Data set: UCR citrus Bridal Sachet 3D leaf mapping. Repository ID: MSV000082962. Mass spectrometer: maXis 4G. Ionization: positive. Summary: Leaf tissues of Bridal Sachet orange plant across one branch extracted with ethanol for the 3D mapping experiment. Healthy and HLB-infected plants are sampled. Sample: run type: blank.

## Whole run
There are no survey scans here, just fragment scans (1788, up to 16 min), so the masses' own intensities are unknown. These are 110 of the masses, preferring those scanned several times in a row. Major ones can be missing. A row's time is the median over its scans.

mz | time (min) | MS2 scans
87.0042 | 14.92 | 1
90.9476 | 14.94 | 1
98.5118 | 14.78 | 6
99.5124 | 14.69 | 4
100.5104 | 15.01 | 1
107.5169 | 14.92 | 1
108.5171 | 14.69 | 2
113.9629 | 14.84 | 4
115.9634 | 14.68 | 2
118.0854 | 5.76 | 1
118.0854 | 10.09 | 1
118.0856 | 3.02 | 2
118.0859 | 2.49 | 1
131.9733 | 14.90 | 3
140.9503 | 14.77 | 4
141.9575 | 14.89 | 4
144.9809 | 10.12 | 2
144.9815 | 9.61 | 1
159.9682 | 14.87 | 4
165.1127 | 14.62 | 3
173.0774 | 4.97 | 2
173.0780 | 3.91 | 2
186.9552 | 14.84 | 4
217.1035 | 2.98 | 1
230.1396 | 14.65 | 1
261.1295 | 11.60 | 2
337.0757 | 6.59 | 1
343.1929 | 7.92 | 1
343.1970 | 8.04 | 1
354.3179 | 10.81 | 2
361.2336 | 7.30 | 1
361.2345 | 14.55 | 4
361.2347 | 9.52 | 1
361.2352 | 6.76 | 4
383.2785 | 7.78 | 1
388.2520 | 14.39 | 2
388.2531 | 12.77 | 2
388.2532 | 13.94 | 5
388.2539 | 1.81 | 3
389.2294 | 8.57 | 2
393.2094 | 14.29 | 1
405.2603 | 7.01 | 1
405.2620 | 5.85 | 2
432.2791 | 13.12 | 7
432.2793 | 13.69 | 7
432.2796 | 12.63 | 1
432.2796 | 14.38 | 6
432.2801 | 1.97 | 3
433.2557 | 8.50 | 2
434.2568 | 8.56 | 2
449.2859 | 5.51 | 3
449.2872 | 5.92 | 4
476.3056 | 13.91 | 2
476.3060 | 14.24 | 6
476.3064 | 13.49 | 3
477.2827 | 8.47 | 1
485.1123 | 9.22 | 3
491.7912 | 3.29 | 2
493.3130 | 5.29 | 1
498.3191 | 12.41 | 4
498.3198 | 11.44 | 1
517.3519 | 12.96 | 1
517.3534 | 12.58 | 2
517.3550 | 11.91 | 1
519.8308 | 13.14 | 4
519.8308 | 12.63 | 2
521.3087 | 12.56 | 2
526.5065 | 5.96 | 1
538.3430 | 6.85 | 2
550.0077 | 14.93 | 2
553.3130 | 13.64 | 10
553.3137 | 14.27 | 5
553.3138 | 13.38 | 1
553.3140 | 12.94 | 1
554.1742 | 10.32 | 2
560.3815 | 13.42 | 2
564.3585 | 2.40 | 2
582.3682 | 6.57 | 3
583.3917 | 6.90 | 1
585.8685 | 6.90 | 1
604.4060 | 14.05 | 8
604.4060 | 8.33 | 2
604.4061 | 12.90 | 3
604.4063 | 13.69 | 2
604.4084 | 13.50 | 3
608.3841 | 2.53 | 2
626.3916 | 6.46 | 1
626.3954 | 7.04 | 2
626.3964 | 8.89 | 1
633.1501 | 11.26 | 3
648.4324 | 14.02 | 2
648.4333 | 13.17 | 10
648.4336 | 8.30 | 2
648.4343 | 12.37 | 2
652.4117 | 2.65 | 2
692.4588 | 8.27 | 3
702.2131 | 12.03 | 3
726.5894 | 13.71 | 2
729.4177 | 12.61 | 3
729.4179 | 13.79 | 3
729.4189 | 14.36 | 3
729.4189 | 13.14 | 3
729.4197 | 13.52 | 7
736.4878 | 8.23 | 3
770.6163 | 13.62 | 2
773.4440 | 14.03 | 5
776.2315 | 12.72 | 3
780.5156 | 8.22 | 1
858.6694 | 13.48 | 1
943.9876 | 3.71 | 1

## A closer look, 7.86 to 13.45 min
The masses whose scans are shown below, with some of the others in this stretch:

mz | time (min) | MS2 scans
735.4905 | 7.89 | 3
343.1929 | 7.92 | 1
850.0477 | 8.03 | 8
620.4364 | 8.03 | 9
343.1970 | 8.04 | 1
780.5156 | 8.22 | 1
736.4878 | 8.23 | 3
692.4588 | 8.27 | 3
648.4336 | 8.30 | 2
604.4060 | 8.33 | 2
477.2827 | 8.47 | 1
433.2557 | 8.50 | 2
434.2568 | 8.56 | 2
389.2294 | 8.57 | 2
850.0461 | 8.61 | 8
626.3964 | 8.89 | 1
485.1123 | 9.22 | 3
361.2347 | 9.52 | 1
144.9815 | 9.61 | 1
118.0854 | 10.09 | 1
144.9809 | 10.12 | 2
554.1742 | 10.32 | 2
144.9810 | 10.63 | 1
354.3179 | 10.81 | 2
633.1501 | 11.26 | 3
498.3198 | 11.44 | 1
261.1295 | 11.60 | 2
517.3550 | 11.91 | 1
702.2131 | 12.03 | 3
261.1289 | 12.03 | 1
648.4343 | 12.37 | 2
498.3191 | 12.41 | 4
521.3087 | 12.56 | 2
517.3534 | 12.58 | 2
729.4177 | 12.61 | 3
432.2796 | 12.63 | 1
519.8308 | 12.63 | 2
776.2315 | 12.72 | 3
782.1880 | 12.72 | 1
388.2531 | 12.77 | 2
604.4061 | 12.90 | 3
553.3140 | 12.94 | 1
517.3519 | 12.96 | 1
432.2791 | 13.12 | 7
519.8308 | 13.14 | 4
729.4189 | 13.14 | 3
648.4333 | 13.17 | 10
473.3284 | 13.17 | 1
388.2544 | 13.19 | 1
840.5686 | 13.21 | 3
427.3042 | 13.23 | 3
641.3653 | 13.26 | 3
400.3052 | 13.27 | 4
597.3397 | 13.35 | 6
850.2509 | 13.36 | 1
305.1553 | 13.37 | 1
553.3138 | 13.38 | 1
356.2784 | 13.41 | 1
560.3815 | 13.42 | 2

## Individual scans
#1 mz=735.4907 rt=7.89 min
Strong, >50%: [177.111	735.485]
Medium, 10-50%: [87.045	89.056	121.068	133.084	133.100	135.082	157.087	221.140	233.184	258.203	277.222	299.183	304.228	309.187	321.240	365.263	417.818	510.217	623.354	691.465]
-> Ion formula probably C38H71O13+. A better scan would help confirm this.

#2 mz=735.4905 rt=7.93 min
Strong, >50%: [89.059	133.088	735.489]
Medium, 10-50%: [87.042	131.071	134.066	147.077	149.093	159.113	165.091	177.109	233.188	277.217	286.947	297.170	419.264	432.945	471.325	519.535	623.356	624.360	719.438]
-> Ion formula probably C38H71O13+. A better scan would help confirm this. Much of the strong signal is not assigned to this ion.

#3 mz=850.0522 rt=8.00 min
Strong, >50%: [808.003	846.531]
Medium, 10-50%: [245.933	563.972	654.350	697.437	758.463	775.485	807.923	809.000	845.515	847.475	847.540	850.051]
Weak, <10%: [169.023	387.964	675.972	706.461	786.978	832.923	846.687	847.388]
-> Losses from the precursor: C3H6 to 808.003. Low-mass fragments fit 169.023 C6H5N2O4+. No confident formula. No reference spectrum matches.

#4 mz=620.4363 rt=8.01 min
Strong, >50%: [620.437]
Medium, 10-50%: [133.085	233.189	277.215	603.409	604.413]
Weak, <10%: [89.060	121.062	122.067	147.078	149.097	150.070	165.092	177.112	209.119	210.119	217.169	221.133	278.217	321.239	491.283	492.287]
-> Tentatively Igepal CA, CC(C)(C)CC(C)(C)c1ccc(OCCOCCOCCOCCOCCOCCOCCOCCOCCO)cc1 (C32H58O10, [M+NH4]+).
Annotated peaks: 89.060 C4H9O2+; 149.097 C10H13O+; 221.133 C17H17+; 277.215 C18H29O2+; 321.239 C20H33O3+; 491.283 C24H43O10+ (loss of C8H19N); 603.409 C32H59O10+ (loss of NH3); 620.437 precursor
Possible structures for C32H58O10 [M+NH4]+ (probability): Igepal CA, CC(C)(C)CC(C)(C)c1ccc(OCCOCCOCCOCCOCCOCCOCCOCCOCCO)cc1: 58%; CCCCCCCCc1ccc(OCCOCCOCCOCCOCCOCCOCCOCCOCCO)cc1: 13%; none of these: 29%

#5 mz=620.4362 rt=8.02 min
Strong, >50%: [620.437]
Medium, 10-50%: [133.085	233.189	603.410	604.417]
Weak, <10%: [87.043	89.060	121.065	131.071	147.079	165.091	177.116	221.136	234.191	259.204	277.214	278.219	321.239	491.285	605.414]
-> Tentatively Igepal CA, CC(C)(C)CC(C)(C)c1ccc(OCCOCCOCCOCCOCCOCCOCCOCCOCCO)cc1 (C32H58O10, [M+NH4]+). Likely class: Benzene and substituted derivatives.
Annotated peaks: 89.060 C4H9O2+; 131.071 C6H11O3+; 147.079 C10H11O+; 221.136 C10H21O5+; 259.204 C18H27O+; 277.214 C18H29O2+; 321.239 C20H33O3+; 491.285 C24H43O10+ (loss of C8H19N); 603.410 C32H59O10+ (loss of NH3); 620.437 precursor
Possible structures for C32H58O10 [M+NH4]+ (probability): Igepal CA, CC(C)(C)CC(C)(C)c1ccc(OCCOCCOCCOCCOCCOCCOCCOCCOCCO)cc1: 59%; CCCCCCCCc1ccc(OCCOCCOCCOCCOCCOCCOCCOCCOCCO)cc1: 13%; none of these: 28%

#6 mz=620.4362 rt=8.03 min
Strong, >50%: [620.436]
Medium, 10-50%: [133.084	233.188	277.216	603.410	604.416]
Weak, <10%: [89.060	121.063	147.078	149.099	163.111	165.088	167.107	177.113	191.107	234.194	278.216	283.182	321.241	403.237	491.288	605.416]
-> Tentatively Igepal CA, CC(C)(C)CC(C)(C)c1ccc(OCCOCCOCCOCCOCCOCCOCCOCCOCCO)cc1 (C32H58O10, [M+NH4]+).
Annotated peaks: 89.060 C4H9O2+; 163.111 C11H15O+; 167.107 C10H15O2+; 191.107 C12H15O2+; 277.216 C18H29O2+; 321.241 C20H33O3+; 491.288 C24H43O10+ (loss of C8H19N); 603.410 C32H59O10+ (loss of NH3); 620.436 precursor
Possible structures for C32H58O10 [M+NH4]+ (probability): Igepal CA, CC(C)(C)CC(C)(C)c1ccc(OCCOCCOCCOCCOCCOCCOCCOCCOCCO)cc1: 58%; CCCCCCCCc1ccc(OCCOCCOCCOCCOCCOCCOCCOCCOCCO)cc1: 13%; none of these: 29%

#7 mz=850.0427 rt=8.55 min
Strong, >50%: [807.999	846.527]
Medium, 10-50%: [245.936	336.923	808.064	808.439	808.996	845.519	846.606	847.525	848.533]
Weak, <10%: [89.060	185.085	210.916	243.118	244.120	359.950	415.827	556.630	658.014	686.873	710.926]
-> Losses from the precursor: C3H6 to 807.999. Low-mass fragments fit 89.060 C4H9O2+. No confident formula. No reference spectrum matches.

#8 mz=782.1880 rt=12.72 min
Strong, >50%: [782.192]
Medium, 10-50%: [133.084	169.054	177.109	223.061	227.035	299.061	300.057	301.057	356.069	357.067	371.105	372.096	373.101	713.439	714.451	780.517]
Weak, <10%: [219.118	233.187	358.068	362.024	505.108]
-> No confident formula. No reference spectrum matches.

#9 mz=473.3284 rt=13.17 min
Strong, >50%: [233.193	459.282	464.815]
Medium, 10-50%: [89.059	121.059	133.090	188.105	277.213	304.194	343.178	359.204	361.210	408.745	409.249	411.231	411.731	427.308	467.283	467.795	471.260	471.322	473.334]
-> Ion formula probably C26H47O7+. What was isolated is the M+2 isotope of that ion.

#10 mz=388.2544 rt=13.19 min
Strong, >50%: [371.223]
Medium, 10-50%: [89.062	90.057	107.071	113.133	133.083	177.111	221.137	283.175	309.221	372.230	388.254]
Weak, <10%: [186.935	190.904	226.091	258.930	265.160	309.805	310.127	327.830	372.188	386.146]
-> [M+NH4]+ of C16H34O9, probably Octaethylene glycol, OCCOCCOCCOCCOCCOCCOCCOCCO.
Annotated peaks: 107.071 C4H11O3+ (piece *OCCOCCO); 113.133 C8H17+; 283.175 C12H27O7+ (piece *OCCOCCOCCOCCOCCOCCO); 371.223 C16H35O9+ (loss of NH3); 388.254 precursor
Possible structures for C16H34O9 [M+NH4]+ (probability): Octaethylene glycol, OCCOCCOCCOCCOCCOCCOCCOCCO: 84%; none of these: 16%

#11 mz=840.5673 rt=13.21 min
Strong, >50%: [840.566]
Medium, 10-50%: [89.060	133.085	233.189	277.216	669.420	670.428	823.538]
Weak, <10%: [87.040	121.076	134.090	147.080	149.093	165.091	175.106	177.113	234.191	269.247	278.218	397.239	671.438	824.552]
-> Composition C42H82NO15+; not identified further. A better scan would help confirm this.
Annotated peaks: 89.060 C4H9O2+; 147.080 C10H11O+; 269.247 C17H33O2+; 277.216 C18H29O2+; 670.428 C32H64NO13+ (loss of C10H18O2); 823.538 C42H79O15+ (loss of NH3); 840.566 precursor

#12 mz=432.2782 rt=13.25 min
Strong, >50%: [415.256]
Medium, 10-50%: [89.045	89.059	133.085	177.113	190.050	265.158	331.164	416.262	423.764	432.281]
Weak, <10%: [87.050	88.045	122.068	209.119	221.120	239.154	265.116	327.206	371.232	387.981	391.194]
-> [M+NH4]+ of C18H38O10, probably Nonaethylene glycol, OCCOCCOCCOCCOCCOCCOCCOCCOCCO. A better scan would help confirm this.
Annotated peaks: 89.059 C4H9O2+ (piece *CCOCCO); 415.256 C18H39O10+ (loss of NH3); 432.281 precursor
Possible structures for C18H38O10 [M+NH4]+ (probability): Nonaethylene glycol, OCCOCCOCCOCCOCCOCCOCCOCCOCCO: 80%; none of these: 20%

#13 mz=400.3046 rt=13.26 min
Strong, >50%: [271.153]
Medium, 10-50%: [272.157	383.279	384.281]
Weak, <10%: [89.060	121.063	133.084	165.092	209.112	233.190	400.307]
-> Tentatively Triton X-45(n=4), CC(C)(C)CC(C)(C)c1ccc(OCCOCCOCCOCCO)cc1 (C22H38O5, [M+NH4]+).
Annotated peaks: 271.153 C14H23O5+ (loss of C8H19N); 383.279 C22H39O5+ (loss of NH3); 400.307 precursor
Possible structures for C22H38O5 [M+NH4]+ (probability): Triton X-45(n=4), CC(C)(C)CC(C)(C)c1ccc(OCCOCCOCCOCCO)cc1: 68%; CCCCCC(C)(C)c1ccc(OCCOCCOCCOCCO)cc1: 3%; none of these: 29%

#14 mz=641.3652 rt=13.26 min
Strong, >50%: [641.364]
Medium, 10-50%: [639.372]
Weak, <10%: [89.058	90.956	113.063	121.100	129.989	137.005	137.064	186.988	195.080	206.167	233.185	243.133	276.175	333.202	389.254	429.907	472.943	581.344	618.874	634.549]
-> Composition C32H58KO10+; not identified further. This ion alone may not settle the call.

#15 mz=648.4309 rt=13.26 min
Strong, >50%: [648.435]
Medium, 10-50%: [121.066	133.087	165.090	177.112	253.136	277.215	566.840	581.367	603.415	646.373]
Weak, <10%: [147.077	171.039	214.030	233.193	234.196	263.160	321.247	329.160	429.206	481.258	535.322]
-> Ion formula probably C33H62NO11+. The call may need more than this one scan.
Annotated peaks: 277.215 C18H29O2+; 329.160 C16H25O7+; 481.258 C22H41O11+ (loss of C11H21N); 535.322 C30H47O8+; 581.367 C32H53O9+; 648.435 precursor

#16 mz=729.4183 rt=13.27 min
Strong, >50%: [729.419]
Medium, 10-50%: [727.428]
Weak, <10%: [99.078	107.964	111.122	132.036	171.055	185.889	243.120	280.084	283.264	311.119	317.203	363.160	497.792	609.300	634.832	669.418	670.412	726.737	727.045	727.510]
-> Composition C36H66KO12+; not identified further. This ion alone may not settle the call.

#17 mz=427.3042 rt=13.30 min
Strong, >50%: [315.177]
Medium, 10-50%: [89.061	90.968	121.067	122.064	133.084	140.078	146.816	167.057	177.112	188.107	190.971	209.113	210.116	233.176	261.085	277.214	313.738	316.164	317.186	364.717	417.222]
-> Ion formula probably C24H43O6+. This ion alone may not settle the call. Much of the strong signal is not assigned to this ion.

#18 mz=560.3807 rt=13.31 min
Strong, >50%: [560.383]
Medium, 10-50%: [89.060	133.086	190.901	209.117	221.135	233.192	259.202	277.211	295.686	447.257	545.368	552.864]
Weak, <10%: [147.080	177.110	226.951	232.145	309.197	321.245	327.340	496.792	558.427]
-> Ion formula probably C29H54NO9+. The call may need more than this one scan.

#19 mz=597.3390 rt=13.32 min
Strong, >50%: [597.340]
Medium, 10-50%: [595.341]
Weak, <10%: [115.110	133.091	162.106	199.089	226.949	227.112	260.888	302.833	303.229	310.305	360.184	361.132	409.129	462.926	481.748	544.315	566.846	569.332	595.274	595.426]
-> Composition C30H54KO9+; not identified further. This ion alone may not settle the call.

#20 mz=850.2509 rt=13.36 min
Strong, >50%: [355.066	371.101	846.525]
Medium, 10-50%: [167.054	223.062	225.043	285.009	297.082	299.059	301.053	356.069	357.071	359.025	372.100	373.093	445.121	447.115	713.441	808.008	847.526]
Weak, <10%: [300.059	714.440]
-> Likely siloxane background ion. A better scan would help confirm this.

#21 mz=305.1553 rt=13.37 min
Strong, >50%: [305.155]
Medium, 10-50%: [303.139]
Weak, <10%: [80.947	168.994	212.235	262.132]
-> Ranked ion formulas (unconfirmed): C21H21O2+ 0.18. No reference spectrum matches.

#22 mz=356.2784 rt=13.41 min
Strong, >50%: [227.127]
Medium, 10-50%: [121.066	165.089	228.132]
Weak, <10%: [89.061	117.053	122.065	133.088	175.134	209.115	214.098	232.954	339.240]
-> Tentatively CC(C)(C)CC(C)(C)c1ccc(OCCOCCOCCO)cc1 or a related isomer (C20H34O4, [M+NH4]+).
Annotated peaks: 175.134 C9H19O3+ (loss of C11H19NO); 227.127 C12H19O4+ (loss of C8H19N)
Possible structures for C20H34O4 [M+NH4]+ (probability): CC(C)(C)CC(C)(C)c1ccc(OCCOCCOCCO)cc1: 36%; CCCCCC(C)(C)c1ccc(OCCOCCOCCO)cc1: 6%; none of these: 58%

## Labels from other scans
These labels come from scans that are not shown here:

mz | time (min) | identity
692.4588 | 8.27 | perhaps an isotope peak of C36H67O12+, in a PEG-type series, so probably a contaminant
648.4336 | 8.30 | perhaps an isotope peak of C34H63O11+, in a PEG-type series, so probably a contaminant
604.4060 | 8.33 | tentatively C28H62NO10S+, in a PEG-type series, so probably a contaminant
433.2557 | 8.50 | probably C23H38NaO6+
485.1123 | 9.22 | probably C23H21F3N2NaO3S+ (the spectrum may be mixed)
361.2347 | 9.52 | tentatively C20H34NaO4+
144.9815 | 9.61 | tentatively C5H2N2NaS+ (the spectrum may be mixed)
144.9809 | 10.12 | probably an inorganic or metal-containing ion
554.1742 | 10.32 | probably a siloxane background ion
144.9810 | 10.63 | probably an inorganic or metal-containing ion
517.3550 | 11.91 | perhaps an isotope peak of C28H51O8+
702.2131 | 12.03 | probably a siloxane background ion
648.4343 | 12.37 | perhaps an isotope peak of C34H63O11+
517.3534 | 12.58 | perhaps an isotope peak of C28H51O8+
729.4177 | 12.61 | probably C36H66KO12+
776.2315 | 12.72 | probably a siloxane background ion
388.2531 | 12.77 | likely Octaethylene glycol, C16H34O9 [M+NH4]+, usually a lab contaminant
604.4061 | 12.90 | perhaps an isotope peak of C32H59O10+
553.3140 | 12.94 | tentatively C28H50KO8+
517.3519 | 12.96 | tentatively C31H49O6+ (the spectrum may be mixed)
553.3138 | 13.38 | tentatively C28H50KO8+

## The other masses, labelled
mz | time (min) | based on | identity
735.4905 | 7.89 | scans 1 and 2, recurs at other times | tentatively C38H71O13+ (perhaps background, or a peak's tail)
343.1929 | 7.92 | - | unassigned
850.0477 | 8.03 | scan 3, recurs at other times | unassigned (perhaps background, or a peak's tail)
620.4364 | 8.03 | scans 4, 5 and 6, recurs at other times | tentatively Igepal CA, C32H58O10 [M+NH4]+, usually a lab contaminant (perhaps background, or a peak's tail)
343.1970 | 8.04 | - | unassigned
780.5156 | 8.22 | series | likely an ethoxylated polymer, in a series 44.026 Da apart in neutral mass
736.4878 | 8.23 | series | likely an ethoxylated polymer, in a series 44.026 Da apart in neutral mass
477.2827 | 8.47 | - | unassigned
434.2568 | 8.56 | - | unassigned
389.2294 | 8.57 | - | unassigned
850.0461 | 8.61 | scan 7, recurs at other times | unassigned (perhaps background, or a peak's tail)
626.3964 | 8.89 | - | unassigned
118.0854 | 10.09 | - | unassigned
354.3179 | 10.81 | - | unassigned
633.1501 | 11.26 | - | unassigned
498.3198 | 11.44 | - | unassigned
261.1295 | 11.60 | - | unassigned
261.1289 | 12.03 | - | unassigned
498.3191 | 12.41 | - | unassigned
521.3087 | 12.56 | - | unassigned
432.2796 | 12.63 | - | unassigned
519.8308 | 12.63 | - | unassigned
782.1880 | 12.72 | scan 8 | unassigned
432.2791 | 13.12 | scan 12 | likely Nonaethylene glycol, C18H38O10 [M+NH4]+, usually a lab contaminant
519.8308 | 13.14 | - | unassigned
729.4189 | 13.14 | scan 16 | probably C36H66KO12+
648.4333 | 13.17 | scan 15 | tentatively C33H62NO11+
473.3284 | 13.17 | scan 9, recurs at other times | perhaps an isotope peak of C26H47O7+ (perhaps background, or a peak's tail)
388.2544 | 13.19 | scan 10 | likely Octaethylene glycol, C16H34O9 [M+NH4]+, usually a lab contaminant
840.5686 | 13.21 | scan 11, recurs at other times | probably C42H82NO15+ (perhaps background, or a peak's tail)
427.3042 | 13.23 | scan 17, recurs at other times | tentatively C24H43O6+ (the spectrum may be mixed) (perhaps background, or a peak's tail)
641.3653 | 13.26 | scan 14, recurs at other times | probably C32H58KO10+ (perhaps background, or a peak's tail)
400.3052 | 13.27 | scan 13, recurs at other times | tentatively Triton X-45(n=4), C22H38O5 [M+NH4]+, usually a lab contaminant (perhaps background, or a peak's tail)
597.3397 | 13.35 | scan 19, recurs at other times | probably C30H54KO9+ (perhaps background, or a peak's tail)
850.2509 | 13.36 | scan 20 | probably a siloxane background ion
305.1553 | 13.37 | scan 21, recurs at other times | unassigned (perhaps background, or a peak's tail)
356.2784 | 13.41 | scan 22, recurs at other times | tentatively CC(C)(C)CC(C)(C)c1ccc(OCCOCCOCCO)cc1 or an isomer, C20H34O4 [M+NH4]+, usually a lab contaminant (perhaps background, or a peak's tail)
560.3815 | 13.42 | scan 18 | tentatively C29H54NO9+